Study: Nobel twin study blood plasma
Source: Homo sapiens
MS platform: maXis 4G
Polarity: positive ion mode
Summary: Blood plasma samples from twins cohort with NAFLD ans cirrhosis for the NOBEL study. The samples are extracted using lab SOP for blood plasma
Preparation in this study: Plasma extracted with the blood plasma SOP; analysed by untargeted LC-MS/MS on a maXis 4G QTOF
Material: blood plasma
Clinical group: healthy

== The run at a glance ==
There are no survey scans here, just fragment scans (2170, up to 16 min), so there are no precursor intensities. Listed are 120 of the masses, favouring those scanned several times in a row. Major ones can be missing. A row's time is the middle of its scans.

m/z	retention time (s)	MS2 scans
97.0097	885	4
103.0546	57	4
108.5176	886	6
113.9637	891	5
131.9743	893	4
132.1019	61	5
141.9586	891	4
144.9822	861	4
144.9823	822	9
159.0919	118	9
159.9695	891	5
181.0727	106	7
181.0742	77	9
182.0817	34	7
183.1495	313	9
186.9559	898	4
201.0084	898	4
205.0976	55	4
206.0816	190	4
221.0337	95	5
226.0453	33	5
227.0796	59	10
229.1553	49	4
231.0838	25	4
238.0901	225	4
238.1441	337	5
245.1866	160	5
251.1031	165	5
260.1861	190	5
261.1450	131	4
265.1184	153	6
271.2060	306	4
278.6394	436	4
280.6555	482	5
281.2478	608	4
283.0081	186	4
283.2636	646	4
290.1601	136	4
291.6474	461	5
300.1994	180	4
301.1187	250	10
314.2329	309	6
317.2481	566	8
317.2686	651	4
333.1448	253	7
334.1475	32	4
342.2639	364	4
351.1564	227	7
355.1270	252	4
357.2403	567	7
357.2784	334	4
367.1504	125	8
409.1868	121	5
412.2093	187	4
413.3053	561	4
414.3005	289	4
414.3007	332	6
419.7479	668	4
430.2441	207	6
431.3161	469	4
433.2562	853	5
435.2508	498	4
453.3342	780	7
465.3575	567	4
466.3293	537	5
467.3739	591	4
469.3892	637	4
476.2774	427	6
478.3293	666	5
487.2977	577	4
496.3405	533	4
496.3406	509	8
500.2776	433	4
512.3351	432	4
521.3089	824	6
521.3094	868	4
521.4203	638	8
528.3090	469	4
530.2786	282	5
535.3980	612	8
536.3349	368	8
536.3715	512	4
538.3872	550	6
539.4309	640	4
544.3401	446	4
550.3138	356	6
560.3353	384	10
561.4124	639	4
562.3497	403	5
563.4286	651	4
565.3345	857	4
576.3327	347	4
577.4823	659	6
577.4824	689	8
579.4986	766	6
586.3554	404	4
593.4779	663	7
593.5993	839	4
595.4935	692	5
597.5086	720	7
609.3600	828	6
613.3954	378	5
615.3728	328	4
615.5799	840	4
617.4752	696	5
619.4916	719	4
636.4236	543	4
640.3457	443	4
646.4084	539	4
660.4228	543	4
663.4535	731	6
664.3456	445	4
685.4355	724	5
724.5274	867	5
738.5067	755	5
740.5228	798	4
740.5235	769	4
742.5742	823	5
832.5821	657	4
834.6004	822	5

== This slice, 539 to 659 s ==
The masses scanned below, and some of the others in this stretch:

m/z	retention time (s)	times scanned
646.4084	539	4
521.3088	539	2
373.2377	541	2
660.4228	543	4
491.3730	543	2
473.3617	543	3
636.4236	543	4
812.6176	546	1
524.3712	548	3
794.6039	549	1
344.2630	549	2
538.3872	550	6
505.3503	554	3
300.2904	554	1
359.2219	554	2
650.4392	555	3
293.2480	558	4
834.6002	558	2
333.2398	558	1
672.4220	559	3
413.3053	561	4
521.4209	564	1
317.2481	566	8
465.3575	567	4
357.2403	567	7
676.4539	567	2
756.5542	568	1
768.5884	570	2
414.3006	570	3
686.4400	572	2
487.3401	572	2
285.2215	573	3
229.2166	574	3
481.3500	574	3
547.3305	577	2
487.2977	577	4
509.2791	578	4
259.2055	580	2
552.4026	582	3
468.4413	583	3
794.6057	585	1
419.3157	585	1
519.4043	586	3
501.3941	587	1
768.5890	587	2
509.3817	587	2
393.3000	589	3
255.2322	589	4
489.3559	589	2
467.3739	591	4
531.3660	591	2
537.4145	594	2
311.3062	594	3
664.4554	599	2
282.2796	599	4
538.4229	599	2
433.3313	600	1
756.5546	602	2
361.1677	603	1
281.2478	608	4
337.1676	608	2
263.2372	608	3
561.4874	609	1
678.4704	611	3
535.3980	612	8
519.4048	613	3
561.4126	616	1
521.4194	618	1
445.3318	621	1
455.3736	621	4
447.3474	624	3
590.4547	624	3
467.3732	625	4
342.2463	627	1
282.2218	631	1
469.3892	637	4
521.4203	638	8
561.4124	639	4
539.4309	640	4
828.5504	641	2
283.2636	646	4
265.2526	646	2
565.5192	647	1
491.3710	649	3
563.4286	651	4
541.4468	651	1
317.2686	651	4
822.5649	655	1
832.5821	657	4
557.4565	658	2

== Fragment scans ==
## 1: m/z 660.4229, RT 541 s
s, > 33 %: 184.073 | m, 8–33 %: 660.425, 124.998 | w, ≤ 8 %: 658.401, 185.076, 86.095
A weak lead: PS O-28:3, C34H62NO9P, [M+H]+. A better scan would help confirm this.
Annotated peaks:
  184.073 C5H15NO4P+
  660.425 precursor

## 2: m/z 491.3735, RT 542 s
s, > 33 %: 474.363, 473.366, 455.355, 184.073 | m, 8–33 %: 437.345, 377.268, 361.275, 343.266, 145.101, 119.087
Fragments with one fitting formula: 145.101 C11H13+.

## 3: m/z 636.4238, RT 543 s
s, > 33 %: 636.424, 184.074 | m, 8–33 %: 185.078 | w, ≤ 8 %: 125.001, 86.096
Likely formula C32H62NO9P ([M+H]+, ion C32H63NO9P+). Class: Glycerophospholipids.
Annotated peaks:
  184.074 C5H15NO4P+
  636.424 precursor

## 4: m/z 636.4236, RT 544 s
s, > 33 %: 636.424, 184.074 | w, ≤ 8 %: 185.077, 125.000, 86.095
Likely formula C32H62NO9P ([M+H]+, ion C32H63NO9P+). Class: Glycerophospholipids.
Annotated peaks:
  184.074 C5H15NO4P+
  636.424 precursor

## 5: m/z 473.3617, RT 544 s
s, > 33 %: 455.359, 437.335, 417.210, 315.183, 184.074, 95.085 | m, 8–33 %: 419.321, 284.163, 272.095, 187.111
Fragments with one fitting formula: 95.085 C7H11+.

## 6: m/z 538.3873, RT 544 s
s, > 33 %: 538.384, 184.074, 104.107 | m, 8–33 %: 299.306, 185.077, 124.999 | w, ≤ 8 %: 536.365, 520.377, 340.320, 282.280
LPC 19:0, C27H56NO7P, [M+H]+; lysophosphatidylcholine by its class-specific fragments.
Annotated peaks:
  104.107 C5H14NO+
  124.999 C2H6O4P+
  184.074 C5H15NO4P+
  282.280 C18H36NO+
  340.320 C21H42NO2+
  520.377 C27H55NO6P+ (loss of H2O)
  538.384 precursor

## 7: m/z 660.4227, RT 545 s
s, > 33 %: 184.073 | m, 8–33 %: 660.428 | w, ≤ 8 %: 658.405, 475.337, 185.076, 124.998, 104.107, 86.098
A weak lead: PS O-28:3, C34H62NO9P, [M+H]+. A better scan would help confirm this.
Annotated peaks:
  184.073 C5H15NO4P+
  660.428 precursor

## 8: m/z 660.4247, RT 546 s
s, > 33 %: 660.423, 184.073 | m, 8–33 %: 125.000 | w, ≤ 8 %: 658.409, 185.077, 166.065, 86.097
Tentative composition C34H63NO9P+. A better scan would help confirm this.
Annotated peaks:
  86.097 C5H12N+
  125.000 C2H6O4P+
  184.073 C5H15NO4P+
  660.423 precursor

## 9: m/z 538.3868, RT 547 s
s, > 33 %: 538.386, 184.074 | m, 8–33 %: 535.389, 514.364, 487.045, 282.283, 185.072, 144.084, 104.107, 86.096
Fragments are those of a lysophosphatidylcholine. Mass fits LPC 19:0, C27H56NO7P, as [M+H]+.
Annotated peaks:
  86.096 C5H12N+
  104.107 C5H14NO+
  184.074 C5H15NO4P+
  538.386 precursor

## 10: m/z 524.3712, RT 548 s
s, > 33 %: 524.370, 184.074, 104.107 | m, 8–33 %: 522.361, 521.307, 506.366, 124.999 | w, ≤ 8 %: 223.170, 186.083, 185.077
Lipid: LPC 18:0 (C26H54NO7P, [M+H]+).
Annotated peaks:
  104.107 C5H14NO+
  184.074 C5H15NO4P+
  223.170 C14H23O2+
  524.370 precursor

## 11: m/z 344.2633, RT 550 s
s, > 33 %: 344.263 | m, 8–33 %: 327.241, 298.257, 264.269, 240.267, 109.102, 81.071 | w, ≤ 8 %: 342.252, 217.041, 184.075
Precursor loses CH2O2 to 298.257.

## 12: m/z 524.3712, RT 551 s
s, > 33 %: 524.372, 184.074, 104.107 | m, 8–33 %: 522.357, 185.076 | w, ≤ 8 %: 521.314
Level 3: LPC 18:0 | C26H54NO7P | [M+H]+.
Annotated peaks:
  104.107 C5H14NO+
  184.074 C5H15NO4P+
  524.372 precursor

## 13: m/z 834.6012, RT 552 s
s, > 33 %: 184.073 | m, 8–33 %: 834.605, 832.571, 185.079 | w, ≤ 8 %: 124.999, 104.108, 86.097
Lipid PC 40:6 (C48H84NO8P, [M+H]+); chains and positions are not fixed.
Annotated peaks:
  124.999 C2H6O4P+
  184.073 C5H15NO4P+
  834.605 precursor

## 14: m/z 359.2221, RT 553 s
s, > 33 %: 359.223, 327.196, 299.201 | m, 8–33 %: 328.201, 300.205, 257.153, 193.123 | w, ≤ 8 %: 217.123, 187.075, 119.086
Likely formula C22H30O4 ([M+H]+, ion C22H31O4+).
Annotated peaks:
  119.086 C9H11+
  187.075 C12H11O2+
  193.123 C12H17O2+
  217.123 C14H17O2+
  257.153 C17H21O2+
  299.201 C20H27O2+ (loss of C2H4O2)
  327.196 C21H27O3+ (loss of CH4O)
  359.223 precursor
Candidates for C22H30O4 [M+H]+, with the chance of each:
  CCCCCc1cc(O)c2c(c1)OC(C)(C)C1=CCCC(C(=O)OC)C12, p=0.10
  C=C(C(=O)OC)C1CCC(C)=CC1c1c(O)cc(CCCCC)cc1O, p=0.07
  CCCCCc1cc(O)c2c(c1)OC(C)(C)C1CCC(C(=O)OC)=CC21 (in silico), p=0.05
  none of these, p=0.78

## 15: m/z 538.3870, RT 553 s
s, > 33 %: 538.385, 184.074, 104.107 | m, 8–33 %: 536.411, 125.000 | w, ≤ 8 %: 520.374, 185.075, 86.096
lysophosphatidylcholine; LPC 19:0; C27H56NO7P; [M+H]+. Branching and the place of the chain on the backbone are not determined.
Annotated peaks:
  86.096 C5H12N+
  104.107 C5H14NO+
  125.000 C2H6O4P+
  184.074 C5H15NO4P+
  538.385 precursor

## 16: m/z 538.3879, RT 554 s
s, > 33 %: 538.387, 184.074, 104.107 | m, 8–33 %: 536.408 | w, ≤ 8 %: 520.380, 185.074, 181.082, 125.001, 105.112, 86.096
[M+H]+ of LPC 19:0, C27H56NO7P (rule-based lipid annotation).
Annotated peaks:
  86.096 C5H12N+
  104.107 C5H14NO+
  184.074 C5H15NO4P+
  538.387 precursor

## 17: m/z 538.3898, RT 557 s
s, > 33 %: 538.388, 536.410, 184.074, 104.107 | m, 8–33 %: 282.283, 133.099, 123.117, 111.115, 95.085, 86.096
lysophosphatidylcholine; LPC 19:0; C27H56NO7P; [M+H]+.
Annotated peaks:
  86.096 C5H12N+
  95.085 C7H11+
  104.107 C5H14NO+
  123.117 C9H15+
  184.074 C5H15NO4P+
  538.388 precursor

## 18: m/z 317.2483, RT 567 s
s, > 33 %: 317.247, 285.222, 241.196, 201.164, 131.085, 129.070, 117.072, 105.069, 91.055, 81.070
Composition C21H33O2+; not identified further.
Annotated peaks:
  81.070 C6H9+
  91.055 C7H7+
  105.069 C8H9+
  129.070 C10H9+
  131.085 C10H11+
  201.164 C15H21+
  285.222 C20H29O+ (loss of CH4O)
  317.247 precursor

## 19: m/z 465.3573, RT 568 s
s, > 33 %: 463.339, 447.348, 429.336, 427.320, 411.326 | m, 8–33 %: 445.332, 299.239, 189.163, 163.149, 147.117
Composition C28H49O5+; not identified further.
Annotated peaks:
  147.117 C11H15+
  163.149 C12H19+
  189.163 C14H21+
  411.326 C28H43O2+ (loss of 3 H2O)
  429.336 C28H45O3+ (loss of 2 H2O)
  447.348 C28H47O4+ (loss of H2O)

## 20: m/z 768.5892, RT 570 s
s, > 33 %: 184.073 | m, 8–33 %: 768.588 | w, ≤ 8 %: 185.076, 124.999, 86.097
[M+H]+ of PC O-36:4, C44H82NO7P (rule-based lipid annotation).
Annotated peaks:
  86.097 C5H12N+
  124.999 C2H6O4P+
  184.073 C5H15NO4P+
  768.588 precursor

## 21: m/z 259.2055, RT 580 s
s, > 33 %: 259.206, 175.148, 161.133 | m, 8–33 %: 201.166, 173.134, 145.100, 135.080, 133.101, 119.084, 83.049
Composition C18H27O+; not identified further. Class: Prenol lipids.
Annotated peaks:
  83.049 C5H7O+
  133.101 C10H13+
  135.080 C9H11O+
  161.133 C12H17+ (loss of C6H10O)
  175.148 C13H19+ (loss of C5H8O)
  259.206 precursor

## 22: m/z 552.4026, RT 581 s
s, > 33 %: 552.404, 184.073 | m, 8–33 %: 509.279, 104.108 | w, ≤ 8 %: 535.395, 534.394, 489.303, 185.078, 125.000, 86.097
lysophosphatidylcholine; LPC 20:0; C28H58NO7P; [M+H]+.
Annotated peaks:
  86.097 C5H12N+
  104.108 C5H14NO+
  125.000 C2H6O4P+
  184.073 C5H15NO4P+
  534.394 C28H57NO6P+ (loss of H2O)
  552.404 precursor

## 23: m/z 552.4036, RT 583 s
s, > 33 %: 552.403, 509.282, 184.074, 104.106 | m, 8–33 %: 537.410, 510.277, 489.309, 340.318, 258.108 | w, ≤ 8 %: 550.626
Level 3: LPC 20:0 | C28H58NO7P | [M+H]+.
Annotated peaks:
  104.106 C5H14NO+
  184.074 C5H15NO4P+
  552.403 precursor

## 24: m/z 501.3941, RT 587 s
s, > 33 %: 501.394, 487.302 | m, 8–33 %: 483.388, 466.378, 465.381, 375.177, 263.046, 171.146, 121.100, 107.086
Tentative composition C32H53O4+.

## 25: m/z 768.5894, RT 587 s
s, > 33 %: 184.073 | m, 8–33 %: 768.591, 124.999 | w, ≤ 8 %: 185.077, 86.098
ether phosphatidylcholine; PC O-36:4; C44H82NO7P; [M+H]+.
Annotated peaks:
  124.999 C2H6O4P+
  184.073 C5H15NO4P+
  768.591 precursor

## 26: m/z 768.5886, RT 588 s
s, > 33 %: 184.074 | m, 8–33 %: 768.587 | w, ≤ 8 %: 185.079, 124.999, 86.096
Lipid: PC O-36:4 (C44H82NO7P, [M+H]+).
Annotated peaks:
  124.999 C2H6O4P+
  184.074 C5H15NO4P+
  768.587 precursor

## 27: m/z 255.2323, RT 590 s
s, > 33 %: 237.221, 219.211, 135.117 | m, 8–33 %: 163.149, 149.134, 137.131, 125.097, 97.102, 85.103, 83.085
Composition C16H31O2+; not identified further.
Annotated peaks:
  83.085 C6H11+
  97.102 C7H13+
  125.097 C8H13O+
  135.117 C10H15+
  219.211 C16H27+ (loss of 2 H2O)
  237.221 C16H29O+ (loss of H2O)

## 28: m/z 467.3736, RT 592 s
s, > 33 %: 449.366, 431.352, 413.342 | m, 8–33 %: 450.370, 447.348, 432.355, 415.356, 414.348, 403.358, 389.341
Composition C28H51O5+; not identified further.
Annotated peaks:
  389.341 C26H45O2+ (loss of C2H6O3)
  403.358 C27H47O2+ (loss of CH2O2 + H2O)
  413.342 C28H45O2+ (loss of 3 H2O)
  431.352 C28H47O3+ (loss of 2 H2O)

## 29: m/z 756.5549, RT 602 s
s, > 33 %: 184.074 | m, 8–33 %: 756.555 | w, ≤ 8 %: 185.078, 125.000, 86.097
Likely formula C42H78NO8P ([M+H]+, ion C42H79NO8P+). Class: Glycerophospholipids.
Annotated peaks:
  125.000 C2H6O4P+
  184.074 C5H15NO4P+
  756.555 precursor

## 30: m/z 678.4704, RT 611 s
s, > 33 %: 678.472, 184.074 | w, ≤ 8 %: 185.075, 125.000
Composition C35H69NO9P+; not identified further. Class: Glycerophospholipids.
Annotated peaks:
  125.000 C2H6O4P+
  184.074 C5H15NO4P+
  678.472 precursor

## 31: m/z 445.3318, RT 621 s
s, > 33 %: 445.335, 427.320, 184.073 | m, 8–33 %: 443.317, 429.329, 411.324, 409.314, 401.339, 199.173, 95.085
Precursor loses H2O to 427.320. Fragments with one fitting formula: 95.085 C7H11+.

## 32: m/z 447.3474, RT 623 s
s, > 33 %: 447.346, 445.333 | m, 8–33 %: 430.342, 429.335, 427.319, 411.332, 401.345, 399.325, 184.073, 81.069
Precursor ion composition C28H47O4+; no structure assigned.
Annotated peaks:
  81.069 C6H9+
  399.325 C27H43O2+ (loss of CH4O2)
  429.335 C28H45O3+ (loss of H2O)
  430.342 C28H46O3+•
  447.346 precursor

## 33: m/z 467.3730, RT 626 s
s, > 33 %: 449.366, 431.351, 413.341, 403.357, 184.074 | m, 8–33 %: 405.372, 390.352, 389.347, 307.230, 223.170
Precursor loses 2 H2O to 431.351, 3 H2O to 413.341, CH2O2 + H2O to 403.357.

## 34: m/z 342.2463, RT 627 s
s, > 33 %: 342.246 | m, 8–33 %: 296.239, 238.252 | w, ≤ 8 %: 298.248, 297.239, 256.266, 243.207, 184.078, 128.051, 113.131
Tentative composition C19H36NO2S+. A better scan would help confirm this.

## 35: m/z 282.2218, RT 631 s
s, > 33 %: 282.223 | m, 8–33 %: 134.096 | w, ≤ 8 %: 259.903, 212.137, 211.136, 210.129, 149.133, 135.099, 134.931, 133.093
[M+H]+ of C20H27N; a weak lead is DBDPA, CC(C)(C)c1ccc(Nc2ccc(C(C)(C)C)cc2)cc1 or something close to it. A better scan would help confirm this.
Annotated peaks:
  134.096 C9H12N+
  211.136 C15H17N+•
  282.223 precursor
Candidates for C20H27N [M+H]+, with the chance of each:
  DBDPA, CC(C)(C)c1ccc(Nc2ccc(C(C)(C)C)cc2)cc1, p=0.28
  N-phenyl-4-(2,4,4-trimethylpentan-2-yl)aniline, CC(C)(C)CC(C)(C)c1ccc(Nc2ccccc2)cc1, p=0.14
  none of these, p=0.58

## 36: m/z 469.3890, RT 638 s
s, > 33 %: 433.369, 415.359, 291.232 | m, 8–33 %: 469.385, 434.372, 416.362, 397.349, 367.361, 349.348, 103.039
Tentative composition C28H53O5+. A better scan would help confirm this.
Annotated peaks:
  103.039 C4H7O3+
  415.359 C28H47O2+ (loss of 3 H2O)
  433.369 C28H49O3+ (loss of 2 H2O)
  469.385 precursor

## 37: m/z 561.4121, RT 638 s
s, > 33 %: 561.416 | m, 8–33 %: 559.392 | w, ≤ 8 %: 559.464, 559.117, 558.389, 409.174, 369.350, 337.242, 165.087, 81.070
Tentative composition C32H58NaO6+. This ion alone may not settle the call.

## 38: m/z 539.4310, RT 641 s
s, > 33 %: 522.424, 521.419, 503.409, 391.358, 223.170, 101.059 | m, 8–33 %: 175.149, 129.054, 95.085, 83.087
Likely formula C32H58O6 ([M+H]+, ion C32H59O6+).
Annotated peaks:
  95.085 C7H11+
  101.059 C5H9O2+
  129.054 C6H9O3+
  223.170 C14H23O2+
  391.358 C26H47O2+
  503.409 C32H55O4+ (loss of 2 H2O)
  521.419 C32H57O5+ (loss of H2O)

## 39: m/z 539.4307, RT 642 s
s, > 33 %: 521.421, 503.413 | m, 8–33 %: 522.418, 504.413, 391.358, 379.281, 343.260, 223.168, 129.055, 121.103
Tentative composition C32H59O6+.

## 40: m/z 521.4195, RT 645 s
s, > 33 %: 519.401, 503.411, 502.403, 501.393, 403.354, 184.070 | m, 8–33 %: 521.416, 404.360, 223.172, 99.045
Elutes with scan 38, and together they fit one molecule, C32H58O6, as [M+H]+ there and [M+H-H2O]+ here. Without that clue: Fragments with one fitting formula: 99.045 C5H7O2+.

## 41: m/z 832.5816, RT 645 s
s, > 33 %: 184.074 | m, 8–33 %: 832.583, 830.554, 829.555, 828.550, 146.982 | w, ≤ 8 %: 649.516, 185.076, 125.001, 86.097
Probably PC 40:7, C48H82NO8P, as [M+H]+. A better scan would help confirm this.
Annotated peaks:
  86.097 C5H12N+
  184.074 C5H15NO4P+
  649.516 C36H74O7P+
  832.583 precursor

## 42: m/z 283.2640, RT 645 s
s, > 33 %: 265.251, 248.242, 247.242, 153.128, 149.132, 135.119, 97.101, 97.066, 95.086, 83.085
Composition C18H35O2+; not identified further.
Annotated peaks:
  83.085 C6H11+
  95.086 C7H11+
  97.101 C7H13+
  149.132 C11H17+
  153.128 C10H17O+
  247.242 C18H31+ (loss of 2 H2O)
  265.251 C18H33O+ (loss of H2O)

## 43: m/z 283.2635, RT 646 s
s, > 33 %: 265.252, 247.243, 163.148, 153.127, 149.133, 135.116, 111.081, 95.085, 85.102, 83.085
Composition C18H35O2+; not identified further.
Annotated peaks:
  83.085 C6H11+
  85.102 C6H13+
  95.085 C7H11+
  111.081 C7H11O+
  135.116 C10H15+
  149.133 C11H17+
  153.127 C10H17O+
  265.252 C18H33O+ (loss of H2O)

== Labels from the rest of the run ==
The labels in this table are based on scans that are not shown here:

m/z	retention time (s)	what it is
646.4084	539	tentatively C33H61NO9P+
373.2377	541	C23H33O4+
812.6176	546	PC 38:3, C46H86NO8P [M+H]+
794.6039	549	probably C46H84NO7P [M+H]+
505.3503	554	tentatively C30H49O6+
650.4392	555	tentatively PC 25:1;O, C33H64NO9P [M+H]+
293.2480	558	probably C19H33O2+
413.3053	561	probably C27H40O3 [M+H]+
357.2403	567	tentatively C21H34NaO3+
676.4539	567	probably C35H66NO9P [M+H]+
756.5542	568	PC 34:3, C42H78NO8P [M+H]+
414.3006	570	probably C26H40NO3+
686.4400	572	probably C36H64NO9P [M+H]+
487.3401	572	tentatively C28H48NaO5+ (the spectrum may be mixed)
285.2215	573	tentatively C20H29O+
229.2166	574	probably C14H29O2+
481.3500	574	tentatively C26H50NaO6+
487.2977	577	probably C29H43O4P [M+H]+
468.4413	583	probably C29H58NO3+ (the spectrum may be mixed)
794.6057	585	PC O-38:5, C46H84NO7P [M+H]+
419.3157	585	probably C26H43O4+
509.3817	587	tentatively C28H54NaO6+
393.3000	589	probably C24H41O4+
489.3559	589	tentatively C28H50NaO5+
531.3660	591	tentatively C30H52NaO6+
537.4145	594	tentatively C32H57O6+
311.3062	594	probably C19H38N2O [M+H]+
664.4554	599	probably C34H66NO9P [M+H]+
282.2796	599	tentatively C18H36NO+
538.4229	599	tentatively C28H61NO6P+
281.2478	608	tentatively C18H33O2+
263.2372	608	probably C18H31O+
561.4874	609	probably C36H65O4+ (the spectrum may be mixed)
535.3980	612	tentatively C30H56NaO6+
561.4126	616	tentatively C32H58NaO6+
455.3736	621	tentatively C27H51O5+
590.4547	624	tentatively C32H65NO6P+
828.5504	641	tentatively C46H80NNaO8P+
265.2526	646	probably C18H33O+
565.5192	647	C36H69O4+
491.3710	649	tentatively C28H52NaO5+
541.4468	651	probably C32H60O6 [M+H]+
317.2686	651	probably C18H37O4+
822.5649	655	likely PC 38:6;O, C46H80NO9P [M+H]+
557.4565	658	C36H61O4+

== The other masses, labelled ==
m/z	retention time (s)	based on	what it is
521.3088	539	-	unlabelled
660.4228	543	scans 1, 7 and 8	tentatively PS O-28:3, C34H62NO9P [M+H]+
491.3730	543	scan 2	unlabelled
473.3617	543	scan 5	unlabelled
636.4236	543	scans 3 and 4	probably C32H62NO9P [M+H]+
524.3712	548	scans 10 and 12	LPC 18:0, C26H54NO7P [M+H]+
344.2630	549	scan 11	unlabelled
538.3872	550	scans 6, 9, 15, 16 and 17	LPC 19:0, C27H56NO7P [M+H]+
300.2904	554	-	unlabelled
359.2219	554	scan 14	probably C22H30O4 [M+H]+
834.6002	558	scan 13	PC 40:6, C48H84NO8P [M+H]+
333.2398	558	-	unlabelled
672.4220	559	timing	probably [M+Na]+ of the molecule that gives 650.4392 (tentatively PC 25:1;O)
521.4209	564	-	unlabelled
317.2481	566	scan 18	C21H33O2+
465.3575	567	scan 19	C28H49O5+
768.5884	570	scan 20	PC O-36:4, C44H82NO7P [M+H]+
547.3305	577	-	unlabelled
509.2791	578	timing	probably [M+Na]+ of the molecule that gives 487.2977 (C29H43O4P)
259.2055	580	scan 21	C18H27O+
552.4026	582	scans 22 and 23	LPC 20:0, C28H58NO7P [M+H]+
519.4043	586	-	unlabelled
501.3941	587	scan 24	tentatively C32H53O4+
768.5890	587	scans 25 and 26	PC O-36:4, C44H82NO7P [M+H]+
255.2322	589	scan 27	C16H31O2+
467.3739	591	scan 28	C28H51O5+
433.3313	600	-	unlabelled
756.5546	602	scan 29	probably C42H78NO8P [M+H]+
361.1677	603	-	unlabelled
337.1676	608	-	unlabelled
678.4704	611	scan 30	C35H69NO9P+
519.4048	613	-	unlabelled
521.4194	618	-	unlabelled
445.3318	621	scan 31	unlabelled
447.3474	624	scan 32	C28H47O4+
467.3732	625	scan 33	unlabelled
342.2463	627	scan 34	tentatively C19H36NO2S+
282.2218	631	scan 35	tentatively DBDPA or an isomer, C20H27N [M+H]+, usually a lab contaminant
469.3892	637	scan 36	tentatively C28H53O5+
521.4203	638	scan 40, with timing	probably [M+H-H2O]+ of the molecule that gives 539.4309 (C32H58O6)
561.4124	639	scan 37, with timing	probably [M+Na]+ of the molecule that gives 539.4309 (C32H58O6)
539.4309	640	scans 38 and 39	probably C32H58O6 [M+H]+
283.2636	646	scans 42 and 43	C18H35O2+
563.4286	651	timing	probably [M+Na]+ of the molecule that gives 541.4468 (C32H60O6)
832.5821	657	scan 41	likely PC 40:7, C48H82NO8P [M+H]+

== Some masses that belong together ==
- At 555 s, 2 masses probably come from one molecule, tentatively PC 25:1;O (C33H64NO9P): 650.4392 [M+H]+ and 672.4220 [M+Na]+.
- At 577 s, 2 masses probably come from one molecule, C29H43O4P: 487.2977 [M+H]+ and 509.2791 [M+Na]+.
- At 640 s, 3 masses probably come from one molecule, C32H58O6: 539.4309 [M+H]+, 561.4124 [M+Na]+ and 521.4203 [M+H-H2O]+.
- At 651 s, 2 masses probably come from one molecule, C32H60O6: 541.4468 [M+H]+ and 563.4286 [M+Na]+.